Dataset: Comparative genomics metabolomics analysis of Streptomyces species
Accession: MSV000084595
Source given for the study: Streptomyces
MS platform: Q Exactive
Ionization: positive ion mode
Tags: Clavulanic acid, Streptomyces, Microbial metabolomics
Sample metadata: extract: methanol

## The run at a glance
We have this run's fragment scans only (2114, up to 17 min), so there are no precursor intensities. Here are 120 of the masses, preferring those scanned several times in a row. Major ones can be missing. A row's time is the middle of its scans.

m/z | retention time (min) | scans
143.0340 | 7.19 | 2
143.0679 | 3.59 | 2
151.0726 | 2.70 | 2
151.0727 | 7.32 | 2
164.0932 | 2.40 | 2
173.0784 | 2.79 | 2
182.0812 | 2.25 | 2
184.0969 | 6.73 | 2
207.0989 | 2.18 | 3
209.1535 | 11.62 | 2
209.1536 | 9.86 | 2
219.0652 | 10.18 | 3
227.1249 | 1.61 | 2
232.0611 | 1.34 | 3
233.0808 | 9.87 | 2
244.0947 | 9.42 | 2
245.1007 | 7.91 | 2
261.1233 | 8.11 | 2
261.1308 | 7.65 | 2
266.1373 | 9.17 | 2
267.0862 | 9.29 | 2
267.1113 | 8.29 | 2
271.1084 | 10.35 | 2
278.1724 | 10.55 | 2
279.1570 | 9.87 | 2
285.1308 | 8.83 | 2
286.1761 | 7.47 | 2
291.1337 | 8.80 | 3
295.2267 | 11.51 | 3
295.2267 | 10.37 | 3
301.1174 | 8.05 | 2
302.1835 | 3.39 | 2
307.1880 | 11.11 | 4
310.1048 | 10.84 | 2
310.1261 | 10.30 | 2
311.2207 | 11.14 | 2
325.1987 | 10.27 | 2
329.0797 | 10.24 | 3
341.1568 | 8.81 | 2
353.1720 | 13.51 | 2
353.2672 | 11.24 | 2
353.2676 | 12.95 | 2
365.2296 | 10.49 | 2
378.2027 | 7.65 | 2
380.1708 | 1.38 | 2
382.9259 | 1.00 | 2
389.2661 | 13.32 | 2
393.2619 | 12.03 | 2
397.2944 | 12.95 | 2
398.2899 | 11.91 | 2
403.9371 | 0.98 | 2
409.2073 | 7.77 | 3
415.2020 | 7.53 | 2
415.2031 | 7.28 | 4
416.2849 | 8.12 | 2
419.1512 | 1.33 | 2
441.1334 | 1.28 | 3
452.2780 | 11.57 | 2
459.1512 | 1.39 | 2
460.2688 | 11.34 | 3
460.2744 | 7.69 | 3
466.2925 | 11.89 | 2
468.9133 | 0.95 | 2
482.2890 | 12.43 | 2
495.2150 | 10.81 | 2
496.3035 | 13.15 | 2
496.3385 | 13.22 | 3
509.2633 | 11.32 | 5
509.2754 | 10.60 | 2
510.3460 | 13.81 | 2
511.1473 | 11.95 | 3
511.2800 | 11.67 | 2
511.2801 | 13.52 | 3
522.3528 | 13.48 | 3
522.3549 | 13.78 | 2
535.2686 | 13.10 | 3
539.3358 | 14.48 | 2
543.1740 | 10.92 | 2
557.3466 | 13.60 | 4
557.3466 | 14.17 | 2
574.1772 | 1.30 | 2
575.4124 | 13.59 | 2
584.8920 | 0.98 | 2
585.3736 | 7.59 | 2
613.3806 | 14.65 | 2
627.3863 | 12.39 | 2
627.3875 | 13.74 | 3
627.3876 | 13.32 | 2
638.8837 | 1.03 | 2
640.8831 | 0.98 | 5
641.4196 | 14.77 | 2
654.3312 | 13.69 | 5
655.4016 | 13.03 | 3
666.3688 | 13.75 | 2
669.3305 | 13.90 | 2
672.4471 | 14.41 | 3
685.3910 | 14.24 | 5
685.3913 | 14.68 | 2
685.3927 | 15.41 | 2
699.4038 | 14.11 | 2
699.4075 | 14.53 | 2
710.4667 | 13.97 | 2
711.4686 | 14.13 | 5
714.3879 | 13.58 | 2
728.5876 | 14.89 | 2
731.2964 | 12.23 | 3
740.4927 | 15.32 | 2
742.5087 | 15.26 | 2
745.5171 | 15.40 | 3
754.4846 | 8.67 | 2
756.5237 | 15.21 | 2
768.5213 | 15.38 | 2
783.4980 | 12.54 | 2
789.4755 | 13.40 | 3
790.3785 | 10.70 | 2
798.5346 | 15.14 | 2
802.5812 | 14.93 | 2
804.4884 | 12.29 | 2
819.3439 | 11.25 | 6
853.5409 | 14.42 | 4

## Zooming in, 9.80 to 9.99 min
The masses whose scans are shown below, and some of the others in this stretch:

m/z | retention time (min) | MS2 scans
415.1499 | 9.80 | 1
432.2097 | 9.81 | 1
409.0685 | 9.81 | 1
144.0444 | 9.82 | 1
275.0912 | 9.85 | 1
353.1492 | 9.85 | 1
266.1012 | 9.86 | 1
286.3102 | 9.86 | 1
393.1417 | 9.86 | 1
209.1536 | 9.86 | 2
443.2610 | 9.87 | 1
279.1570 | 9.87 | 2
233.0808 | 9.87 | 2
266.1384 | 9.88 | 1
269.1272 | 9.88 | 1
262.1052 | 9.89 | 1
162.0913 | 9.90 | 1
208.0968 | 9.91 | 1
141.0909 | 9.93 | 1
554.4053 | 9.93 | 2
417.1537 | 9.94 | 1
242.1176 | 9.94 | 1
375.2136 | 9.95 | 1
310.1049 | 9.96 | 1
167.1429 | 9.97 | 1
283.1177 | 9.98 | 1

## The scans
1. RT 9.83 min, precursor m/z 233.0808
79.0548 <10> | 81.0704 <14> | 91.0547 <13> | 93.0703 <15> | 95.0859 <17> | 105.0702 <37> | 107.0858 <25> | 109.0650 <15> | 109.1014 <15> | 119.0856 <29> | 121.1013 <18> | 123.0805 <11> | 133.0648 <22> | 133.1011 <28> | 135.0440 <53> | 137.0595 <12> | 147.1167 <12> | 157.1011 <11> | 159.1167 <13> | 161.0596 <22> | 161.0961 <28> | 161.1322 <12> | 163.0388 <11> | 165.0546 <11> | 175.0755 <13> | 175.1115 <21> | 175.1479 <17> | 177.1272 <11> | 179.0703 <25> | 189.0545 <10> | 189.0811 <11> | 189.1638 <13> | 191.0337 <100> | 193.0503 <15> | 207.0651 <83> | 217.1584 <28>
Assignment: Composition C13H13O4+; not identified further. Confidence 1.00.
Ranked candidates for C13H14O5 [M+H-H2O]+: Citrinin, CC1=C2C(=COC(C)C2C)C(=O)C(C(=O)O)=C1O 0.17; something else 0.83
Assigned peaks: 79.0548: C6H7+; 81.0704: C6H9+; 91.0547: C7H7+; 93.0703: C7H9+; 105.0702: C8H9+; 109.0650: C7H9O+; 119.0856: C9H11+; 133.0648: C9H9O+; 133.1011: C10H13+ (C3O4 lost); 135.0440: C8H7O2+ (C5H6O2 lost); 137.0595: C8H9O2+ (C5H4O2 lost); 161.0596: C10H9O2+ (C3H4O2 lost); 161.0961: C11H13O+ (C2O3 lost); 163.0388: C9H7O3+ (C4H6O lost); 165.0546: C9H9O3+ (C4H4O lost); 175.0755: C11H11O2+ (C2H2O2 lost); 179.0703: C10H11O3+ (C3H2O lost); 189.0545: C11H9O3+ (C2H4O lost); 191.0337: C10H7O4+ (C3H6 lost); 193.0503: C10H9O4+ (C3H4 lost); 207.0651: C11H11O4+ (C2H2 lost)

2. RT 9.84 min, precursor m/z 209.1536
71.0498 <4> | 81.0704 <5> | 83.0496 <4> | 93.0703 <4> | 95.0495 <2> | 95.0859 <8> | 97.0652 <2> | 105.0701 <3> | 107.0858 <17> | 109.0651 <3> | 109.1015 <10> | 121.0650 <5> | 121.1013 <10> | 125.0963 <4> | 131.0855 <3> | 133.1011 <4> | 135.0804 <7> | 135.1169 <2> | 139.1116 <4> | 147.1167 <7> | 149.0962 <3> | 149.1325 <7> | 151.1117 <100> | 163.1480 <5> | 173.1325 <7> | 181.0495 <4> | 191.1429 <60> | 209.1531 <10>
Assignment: Composition C13H21O2+; not identified further. Confidence 1.00.
Assigned peaks: 81.0704: C6H9+; 83.0496: C5H7O+; 95.0859: C7H11+; 107.0858: C8H11+; 109.1015: C8H13+; 121.0650: C8H9O+ (C5H12O lost); 121.1013: C9H13+ (C4H8O2 lost); 133.1011: C10H13+ (C3H8O2 lost); 135.0804: C9H11O+ (C4H10O lost); 147.1167: C11H15+ (C2H6O2 lost); 149.1325: C11H17+ (C2H4O2 lost); 151.1117: C10H15O+ (C3H6O lost); 163.1480: C12H19+ (CH2O2 lost); 173.1325: C13H17+ (2 H2O lost); 191.1429: C13H19O+ (H2O lost); 209.1531: precursor

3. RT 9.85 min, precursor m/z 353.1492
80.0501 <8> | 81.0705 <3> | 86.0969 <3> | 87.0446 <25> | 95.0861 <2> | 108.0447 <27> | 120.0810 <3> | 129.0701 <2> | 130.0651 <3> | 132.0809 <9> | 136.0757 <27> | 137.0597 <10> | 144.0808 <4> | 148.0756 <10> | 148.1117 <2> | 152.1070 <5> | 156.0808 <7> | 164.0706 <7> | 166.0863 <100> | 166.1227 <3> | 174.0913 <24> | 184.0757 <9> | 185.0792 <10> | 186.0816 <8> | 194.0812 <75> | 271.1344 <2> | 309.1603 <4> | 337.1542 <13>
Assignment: Composition C20H21N2O4+; not identified further. Confidence 0.94.
Assigned peaks: 80.0501: C5H6N+; 87.0446: C4H7O2+; 108.0447: C6H6NO+; 132.0809: C9H10N+; 136.0757: C8H10NO+; 137.0597: C8H9O2+; 148.0756: C9H10NO+; 152.1070: C9H14NO+; 156.0808: C11H10N+; 164.0706: C9H10NO2+; 166.0863: C9H12NO2+; 174.0913: C11H12NO+; 184.0757: C12H10NO+; 194.0812: C10H12NO3+

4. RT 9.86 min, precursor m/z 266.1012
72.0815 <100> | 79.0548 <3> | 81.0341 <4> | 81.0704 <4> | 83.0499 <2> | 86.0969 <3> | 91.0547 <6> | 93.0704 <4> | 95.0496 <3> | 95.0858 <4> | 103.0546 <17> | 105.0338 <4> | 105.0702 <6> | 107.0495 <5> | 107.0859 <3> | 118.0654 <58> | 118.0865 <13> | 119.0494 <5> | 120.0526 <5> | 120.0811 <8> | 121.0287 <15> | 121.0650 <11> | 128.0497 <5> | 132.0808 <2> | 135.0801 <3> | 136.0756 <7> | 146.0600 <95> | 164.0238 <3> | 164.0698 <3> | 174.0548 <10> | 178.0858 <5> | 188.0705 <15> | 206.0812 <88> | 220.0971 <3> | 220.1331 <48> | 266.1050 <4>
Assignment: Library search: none. No confident formula. Losses from the precursor: C2H4O2 to 206.0812. Small ions: 136.0756 C8H10NO+, 121.0650 C8H9O+, 120.0811 C8H10N+, 118.0865 C5H12NO2+, 118.0654 C8H8N+, 107.0495 C7H7O+, 105.0702 C8H9+, 103.0546 C8H7+, 91.0547 C7H7+, 72.0815 C4H10N+.

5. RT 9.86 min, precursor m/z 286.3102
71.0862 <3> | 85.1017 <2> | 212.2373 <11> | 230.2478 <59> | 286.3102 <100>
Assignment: Ion C18H40NO+, likely [M+H]+ of C18H39NO; structure open. Confidence 0.83.
Assigned peaks: 71.0862: C5H11+; 212.2373: C14H30N+ (C4H10O lost); 230.2478: C14H32NO+ (C4H8 lost); 286.3102: precursor

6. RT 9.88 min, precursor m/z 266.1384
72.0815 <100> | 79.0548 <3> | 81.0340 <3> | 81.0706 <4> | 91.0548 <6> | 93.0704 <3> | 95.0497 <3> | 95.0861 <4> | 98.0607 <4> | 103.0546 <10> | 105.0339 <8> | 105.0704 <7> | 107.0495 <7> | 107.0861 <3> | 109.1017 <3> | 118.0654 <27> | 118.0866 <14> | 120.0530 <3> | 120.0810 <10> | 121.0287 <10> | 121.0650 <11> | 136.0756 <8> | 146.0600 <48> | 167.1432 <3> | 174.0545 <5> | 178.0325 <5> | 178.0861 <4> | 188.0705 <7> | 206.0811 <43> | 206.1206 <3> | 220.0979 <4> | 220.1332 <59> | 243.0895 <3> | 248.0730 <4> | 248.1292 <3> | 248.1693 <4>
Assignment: Composition C14H20NO4+; not identified further. Confidence 1.00. Likely class: Carboxylic acids and derivatives.
Assigned peaks: 72.0815: C4H10N+; 81.0706: C6H9+; 91.0548: C7H7+; 103.0546: C8H7+; 105.0339: C7H5O+; 105.0704: C8H9+; 107.0495: C7H7O+; 118.0654: C8H8N+; 118.0866: C5H12NO2+; 120.0810: C8H10N+; 121.0287: C7H5O2+; 121.0650: C8H9O+; 136.0756: C8H10NO+; 146.0600: C9H8NO+; 178.0861: C10H12NO2+ (C4H8O2 lost); 188.0705: C11H10NO2+; 206.0811: C11H12NO3+ (C3H8O lost); 220.1332: C13H18NO2+ (CH2O2 lost)

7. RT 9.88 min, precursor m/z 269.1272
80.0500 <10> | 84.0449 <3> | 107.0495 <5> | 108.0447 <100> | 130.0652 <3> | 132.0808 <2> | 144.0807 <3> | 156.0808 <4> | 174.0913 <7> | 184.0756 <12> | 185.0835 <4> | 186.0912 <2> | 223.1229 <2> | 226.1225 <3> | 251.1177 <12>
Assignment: Best ion formula, uncertain: C16H17N2O2+. This scan alone may not settle the call. Confidence 0.57.
Assigned peaks: 80.0500: C5H6N+; 107.0495: C7H7O+; 108.0447: C6H6NO+; 174.0913: C11H12NO+ (C5H5NO lost); 184.0756: C12H10NO+ (C4H7NO lost); 251.1177: C16H15N2O+ (H2O lost)

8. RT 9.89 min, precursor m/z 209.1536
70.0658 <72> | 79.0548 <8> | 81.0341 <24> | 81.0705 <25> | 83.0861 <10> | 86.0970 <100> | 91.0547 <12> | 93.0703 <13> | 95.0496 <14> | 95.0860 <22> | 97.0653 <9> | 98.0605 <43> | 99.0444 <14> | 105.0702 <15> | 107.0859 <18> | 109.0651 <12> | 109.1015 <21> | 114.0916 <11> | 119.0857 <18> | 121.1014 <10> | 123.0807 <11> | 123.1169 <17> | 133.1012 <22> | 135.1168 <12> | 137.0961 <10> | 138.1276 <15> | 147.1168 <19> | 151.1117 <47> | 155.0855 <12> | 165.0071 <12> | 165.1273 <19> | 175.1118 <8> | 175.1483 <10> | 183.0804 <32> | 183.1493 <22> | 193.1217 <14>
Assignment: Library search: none. No confident formula. Small ions: 151.1117 C10H15O+, 147.1168 C11H15+, 138.1276 C9H16N+, 137.0961 C9H13O+, 135.1168 C10H15+, 133.1012 C10H13+, 123.1169 C9H15+, 123.0807 C8H11O+, 121.1014 C9H13+, 119.0857 C9H11+, 109.1015 C8H13+, 109.0651 C7H9O+, 107.0859 C8H11+, 105.0702 C8H9+, 99.0444 C5H7O2+, 97.0653 C6H9O+, 95.0860 C7H11+, 95.0496 C6H7O+, 93.0703 C7H9+, 91.0547 C7H7+, 86.0970 C5H12N+, 83.0861 C6H11+, 81.0705 C6H9+, 81.0341 C5H5O+, 79.0548 C6H7+.

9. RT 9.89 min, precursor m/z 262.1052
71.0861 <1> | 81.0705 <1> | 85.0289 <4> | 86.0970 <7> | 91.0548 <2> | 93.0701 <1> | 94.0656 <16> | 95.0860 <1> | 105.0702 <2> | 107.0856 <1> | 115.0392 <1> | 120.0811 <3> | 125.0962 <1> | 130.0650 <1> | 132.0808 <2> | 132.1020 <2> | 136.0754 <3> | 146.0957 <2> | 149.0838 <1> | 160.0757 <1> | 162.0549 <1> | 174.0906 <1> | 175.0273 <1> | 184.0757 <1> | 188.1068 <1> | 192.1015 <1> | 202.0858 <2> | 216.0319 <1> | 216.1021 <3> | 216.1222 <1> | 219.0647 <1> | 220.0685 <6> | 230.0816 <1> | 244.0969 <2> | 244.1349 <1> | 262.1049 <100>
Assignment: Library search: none. No confident formula. Small ions: 132.1020 C6H14NO2+, 132.0808 C9H10N+, 125.0962 C8H13O+, 120.0811 C8H10N+, 115.0392 C5H7O3+, 107.0856 C8H11+, 105.0702 C8H9+, 95.0860 C7H11+, 94.0656 C6H8N+, 93.0701 C7H9+, 91.0548 C7H7+, 86.0970 C5H12N+, 85.0289 C4H5O2+, 81.0705 C6H9+, 71.0861 C5H11+.

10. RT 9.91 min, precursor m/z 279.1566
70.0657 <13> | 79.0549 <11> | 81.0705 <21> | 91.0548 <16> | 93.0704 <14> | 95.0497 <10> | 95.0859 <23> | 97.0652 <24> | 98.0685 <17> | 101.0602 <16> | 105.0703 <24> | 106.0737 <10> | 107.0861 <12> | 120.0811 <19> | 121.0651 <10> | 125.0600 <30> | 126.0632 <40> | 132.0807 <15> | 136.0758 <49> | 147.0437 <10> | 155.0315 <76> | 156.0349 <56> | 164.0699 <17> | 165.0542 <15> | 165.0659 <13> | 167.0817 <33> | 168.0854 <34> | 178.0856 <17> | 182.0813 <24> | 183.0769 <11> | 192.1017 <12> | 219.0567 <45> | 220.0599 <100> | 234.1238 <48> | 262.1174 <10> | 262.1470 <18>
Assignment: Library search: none. No confident formula. Small ions: 132.0807 C9H10N+, 125.0600 C7H9O2+, 120.0811 C8H10N+, 107.0861 C8H11+, 101.0602 C5H9O2+, 97.0652 C6H9O+, 95.0859 C7H11+, 95.0497 C6H7O+, 93.0704 C7H9+, 81.0705 C6H9+, 79.0549 C6H7+, 70.0657 C4H8N+.

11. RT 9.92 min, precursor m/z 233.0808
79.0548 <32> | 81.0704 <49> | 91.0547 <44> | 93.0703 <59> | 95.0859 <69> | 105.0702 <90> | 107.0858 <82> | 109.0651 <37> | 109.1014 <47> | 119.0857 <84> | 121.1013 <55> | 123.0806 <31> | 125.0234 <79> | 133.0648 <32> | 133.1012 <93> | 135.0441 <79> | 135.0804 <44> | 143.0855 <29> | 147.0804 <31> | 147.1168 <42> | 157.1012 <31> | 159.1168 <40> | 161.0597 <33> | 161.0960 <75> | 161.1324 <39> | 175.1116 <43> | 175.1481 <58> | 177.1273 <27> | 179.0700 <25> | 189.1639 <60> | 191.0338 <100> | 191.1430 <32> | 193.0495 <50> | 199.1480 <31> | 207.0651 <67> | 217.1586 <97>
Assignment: Composition C13H13O4+; not identified further. Confidence 1.00.
Ranked candidates for C13H14O5 [M+H-H2O]+: Citrinin, CC1=C2C(=COC(C)C2C)C(=O)C(C(=O)O)=C1O 0.17; something else 0.83
Assigned peaks: 79.0548: C6H7+; 81.0704: C6H9+; 91.0547: C7H7+; 93.0703: C7H9+; 105.0702: C8H9+; 109.0651: C7H9O+; 119.0857: C9H11+; 125.0234: C6H5O3+; 133.0648: C9H9O+; 133.1012: C10H13+ (C3O4 lost); 135.0441: C8H7O2+ (C5H6O2 lost); 135.0804: C9H11O+ (C4H2O3 lost); 143.0855: C11H11+ (C2H2O4 lost); 147.0804: C10H11O+ (C3H2O3 lost); 161.0597: C10H9O2+ (C3H4O2 lost); 161.0960: C11H13O+ (C2O3 lost); 179.0700: C10H11O3+ (C3H2O lost); 191.0338: C10H7O4+ (C3H6 lost); 193.0495: C10H9O4+ (C3H4 lost); 207.0651: C11H11O4+ (C2H2 lost)

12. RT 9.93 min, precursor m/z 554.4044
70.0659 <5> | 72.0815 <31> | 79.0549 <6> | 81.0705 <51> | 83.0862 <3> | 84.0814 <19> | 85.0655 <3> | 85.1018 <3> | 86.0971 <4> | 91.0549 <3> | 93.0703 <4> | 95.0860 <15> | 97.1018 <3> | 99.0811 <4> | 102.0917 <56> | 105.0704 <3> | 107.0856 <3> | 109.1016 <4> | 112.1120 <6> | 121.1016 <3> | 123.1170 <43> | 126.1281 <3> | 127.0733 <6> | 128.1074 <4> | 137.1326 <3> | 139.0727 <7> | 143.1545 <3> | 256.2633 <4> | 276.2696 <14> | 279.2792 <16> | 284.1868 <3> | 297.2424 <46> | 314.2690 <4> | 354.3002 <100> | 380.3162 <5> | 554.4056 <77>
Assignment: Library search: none. Formula candidates: C31H56NO7+ 0.74. If C31H56NO7+: peaks explained: 380.3162 C23H42NO3+, 354.3002 C21H40NO3+, 314.2690 C18H36NO3+, 297.2424 C18H33O3+, 276.2696 C19H34N+, 128.1074 C7H14NO+, 123.1170 C9H15+, 112.1120 C7H14N+, 102.0917 C5H12NO+, 95.0860 C7H11+, 93.0703 C7H9+, 86.0971 C5H12N+, 84.0814 C5H10N+, 81.0705 C6H9+, 79.0549 C6H7+, 72.0815 C4H10N+, 70.0659 C4H8N+.

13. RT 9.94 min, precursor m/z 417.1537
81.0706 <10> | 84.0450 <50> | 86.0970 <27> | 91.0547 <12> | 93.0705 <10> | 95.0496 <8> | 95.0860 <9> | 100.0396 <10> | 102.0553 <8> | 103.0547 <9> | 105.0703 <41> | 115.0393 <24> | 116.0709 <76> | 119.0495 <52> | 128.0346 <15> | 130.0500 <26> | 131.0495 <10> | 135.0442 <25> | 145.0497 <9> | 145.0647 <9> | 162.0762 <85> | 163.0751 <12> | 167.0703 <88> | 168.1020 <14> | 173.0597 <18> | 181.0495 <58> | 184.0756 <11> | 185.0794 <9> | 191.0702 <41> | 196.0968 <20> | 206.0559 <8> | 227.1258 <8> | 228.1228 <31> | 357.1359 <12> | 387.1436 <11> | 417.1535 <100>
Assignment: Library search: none. No confident formula. Losses from the precursor: CH2O to 387.1436. Small ions: 145.0647 C10H9O+, 145.0497 C6H9O4+, 130.0500 C5H8NO3+, 128.0346 C5H6NO3+, 116.0709 C5H10NO2+, 115.0393 C5H7O3+, 105.0703 C8H9+, 103.0547 C8H7+, 102.0553 C4H8NO2+, 100.0396 C4H6NO2+, 95.0860 C7H11+, 95.0496 C6H7O+, 93.0705 C7H9+, 91.0547 C7H7+, 86.0970 C5H12N+, 84.0450 C4H6NO+, 81.0706 C6H9+.

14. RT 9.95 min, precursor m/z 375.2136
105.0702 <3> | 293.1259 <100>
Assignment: Best ion formula, uncertain: C20H32NaO5+. This scan alone may not settle the call. Much of the strong signal is not assigned to this ion.

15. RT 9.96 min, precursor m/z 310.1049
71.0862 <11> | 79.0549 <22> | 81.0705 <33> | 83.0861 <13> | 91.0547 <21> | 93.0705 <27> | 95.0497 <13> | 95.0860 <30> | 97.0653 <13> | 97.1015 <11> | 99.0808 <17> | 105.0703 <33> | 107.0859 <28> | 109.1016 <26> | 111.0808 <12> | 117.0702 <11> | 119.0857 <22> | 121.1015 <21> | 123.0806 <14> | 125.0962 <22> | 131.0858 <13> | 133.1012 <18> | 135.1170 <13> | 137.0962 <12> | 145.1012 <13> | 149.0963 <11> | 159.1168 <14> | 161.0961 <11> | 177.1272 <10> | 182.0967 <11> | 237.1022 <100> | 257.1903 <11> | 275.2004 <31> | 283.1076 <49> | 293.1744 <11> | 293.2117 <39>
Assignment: Composition C16H17NNaO4+; not identified further. This ion alone may not settle the call. Confidence 0.90.
Assigned peaks: 71.0862: C5H11+; 79.0549: C6H7+; 81.0705: C6H9+; 83.0861: C6H11+; 91.0547: C7H7+; 93.0705: C7H9+; 95.0497: C6H7O+; 95.0860: C7H11+; 97.0653: C6H9O+; 97.1015: C7H13+; 99.0808: C6H11O+; 105.0703: C8H9+; 107.0859: C8H11+; 109.1016: C8H13+; 111.0808: C7H11O+; 117.0702: C9H9+; 119.0857: C9H11+; 121.1015: C9H13+; 123.0806: C8H11O+; 125.0962: C8H13O+; 131.0858: C10H11+; 133.1012: C10H13+; 135.1170: C10H15+; 137.0962: C9H13O+; 145.1012: C11H13+; 149.0963: C10H13O+; 159.1168: C12H15+; 161.0961: C11H13O+; 182.0967: C13H12N+

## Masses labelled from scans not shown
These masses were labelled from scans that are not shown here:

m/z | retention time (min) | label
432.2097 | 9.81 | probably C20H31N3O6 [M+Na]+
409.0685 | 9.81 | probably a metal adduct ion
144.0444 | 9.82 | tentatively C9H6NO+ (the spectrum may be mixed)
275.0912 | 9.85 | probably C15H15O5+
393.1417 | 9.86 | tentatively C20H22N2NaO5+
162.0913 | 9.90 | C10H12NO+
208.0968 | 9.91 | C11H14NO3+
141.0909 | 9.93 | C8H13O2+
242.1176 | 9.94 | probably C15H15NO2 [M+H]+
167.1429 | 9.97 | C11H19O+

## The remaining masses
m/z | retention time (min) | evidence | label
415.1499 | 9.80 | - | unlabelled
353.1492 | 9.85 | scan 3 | C20H21N2O4+
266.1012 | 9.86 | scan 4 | unlabelled
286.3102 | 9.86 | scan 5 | probably C18H39NO [M+H]+
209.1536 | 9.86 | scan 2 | C13H21O2+
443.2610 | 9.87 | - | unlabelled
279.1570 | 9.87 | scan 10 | unlabelled
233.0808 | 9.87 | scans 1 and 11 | C13H13O4+
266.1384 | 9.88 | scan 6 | C14H20NO4+
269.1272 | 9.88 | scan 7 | tentatively C16H17N2O2+
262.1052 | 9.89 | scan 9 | unlabelled
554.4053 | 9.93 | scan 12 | unlabelled
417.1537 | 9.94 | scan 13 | unlabelled
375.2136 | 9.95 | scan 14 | tentatively C20H32NaO5+ (the spectrum may be mixed)
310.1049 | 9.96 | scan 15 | probably C16H17NNaO4+
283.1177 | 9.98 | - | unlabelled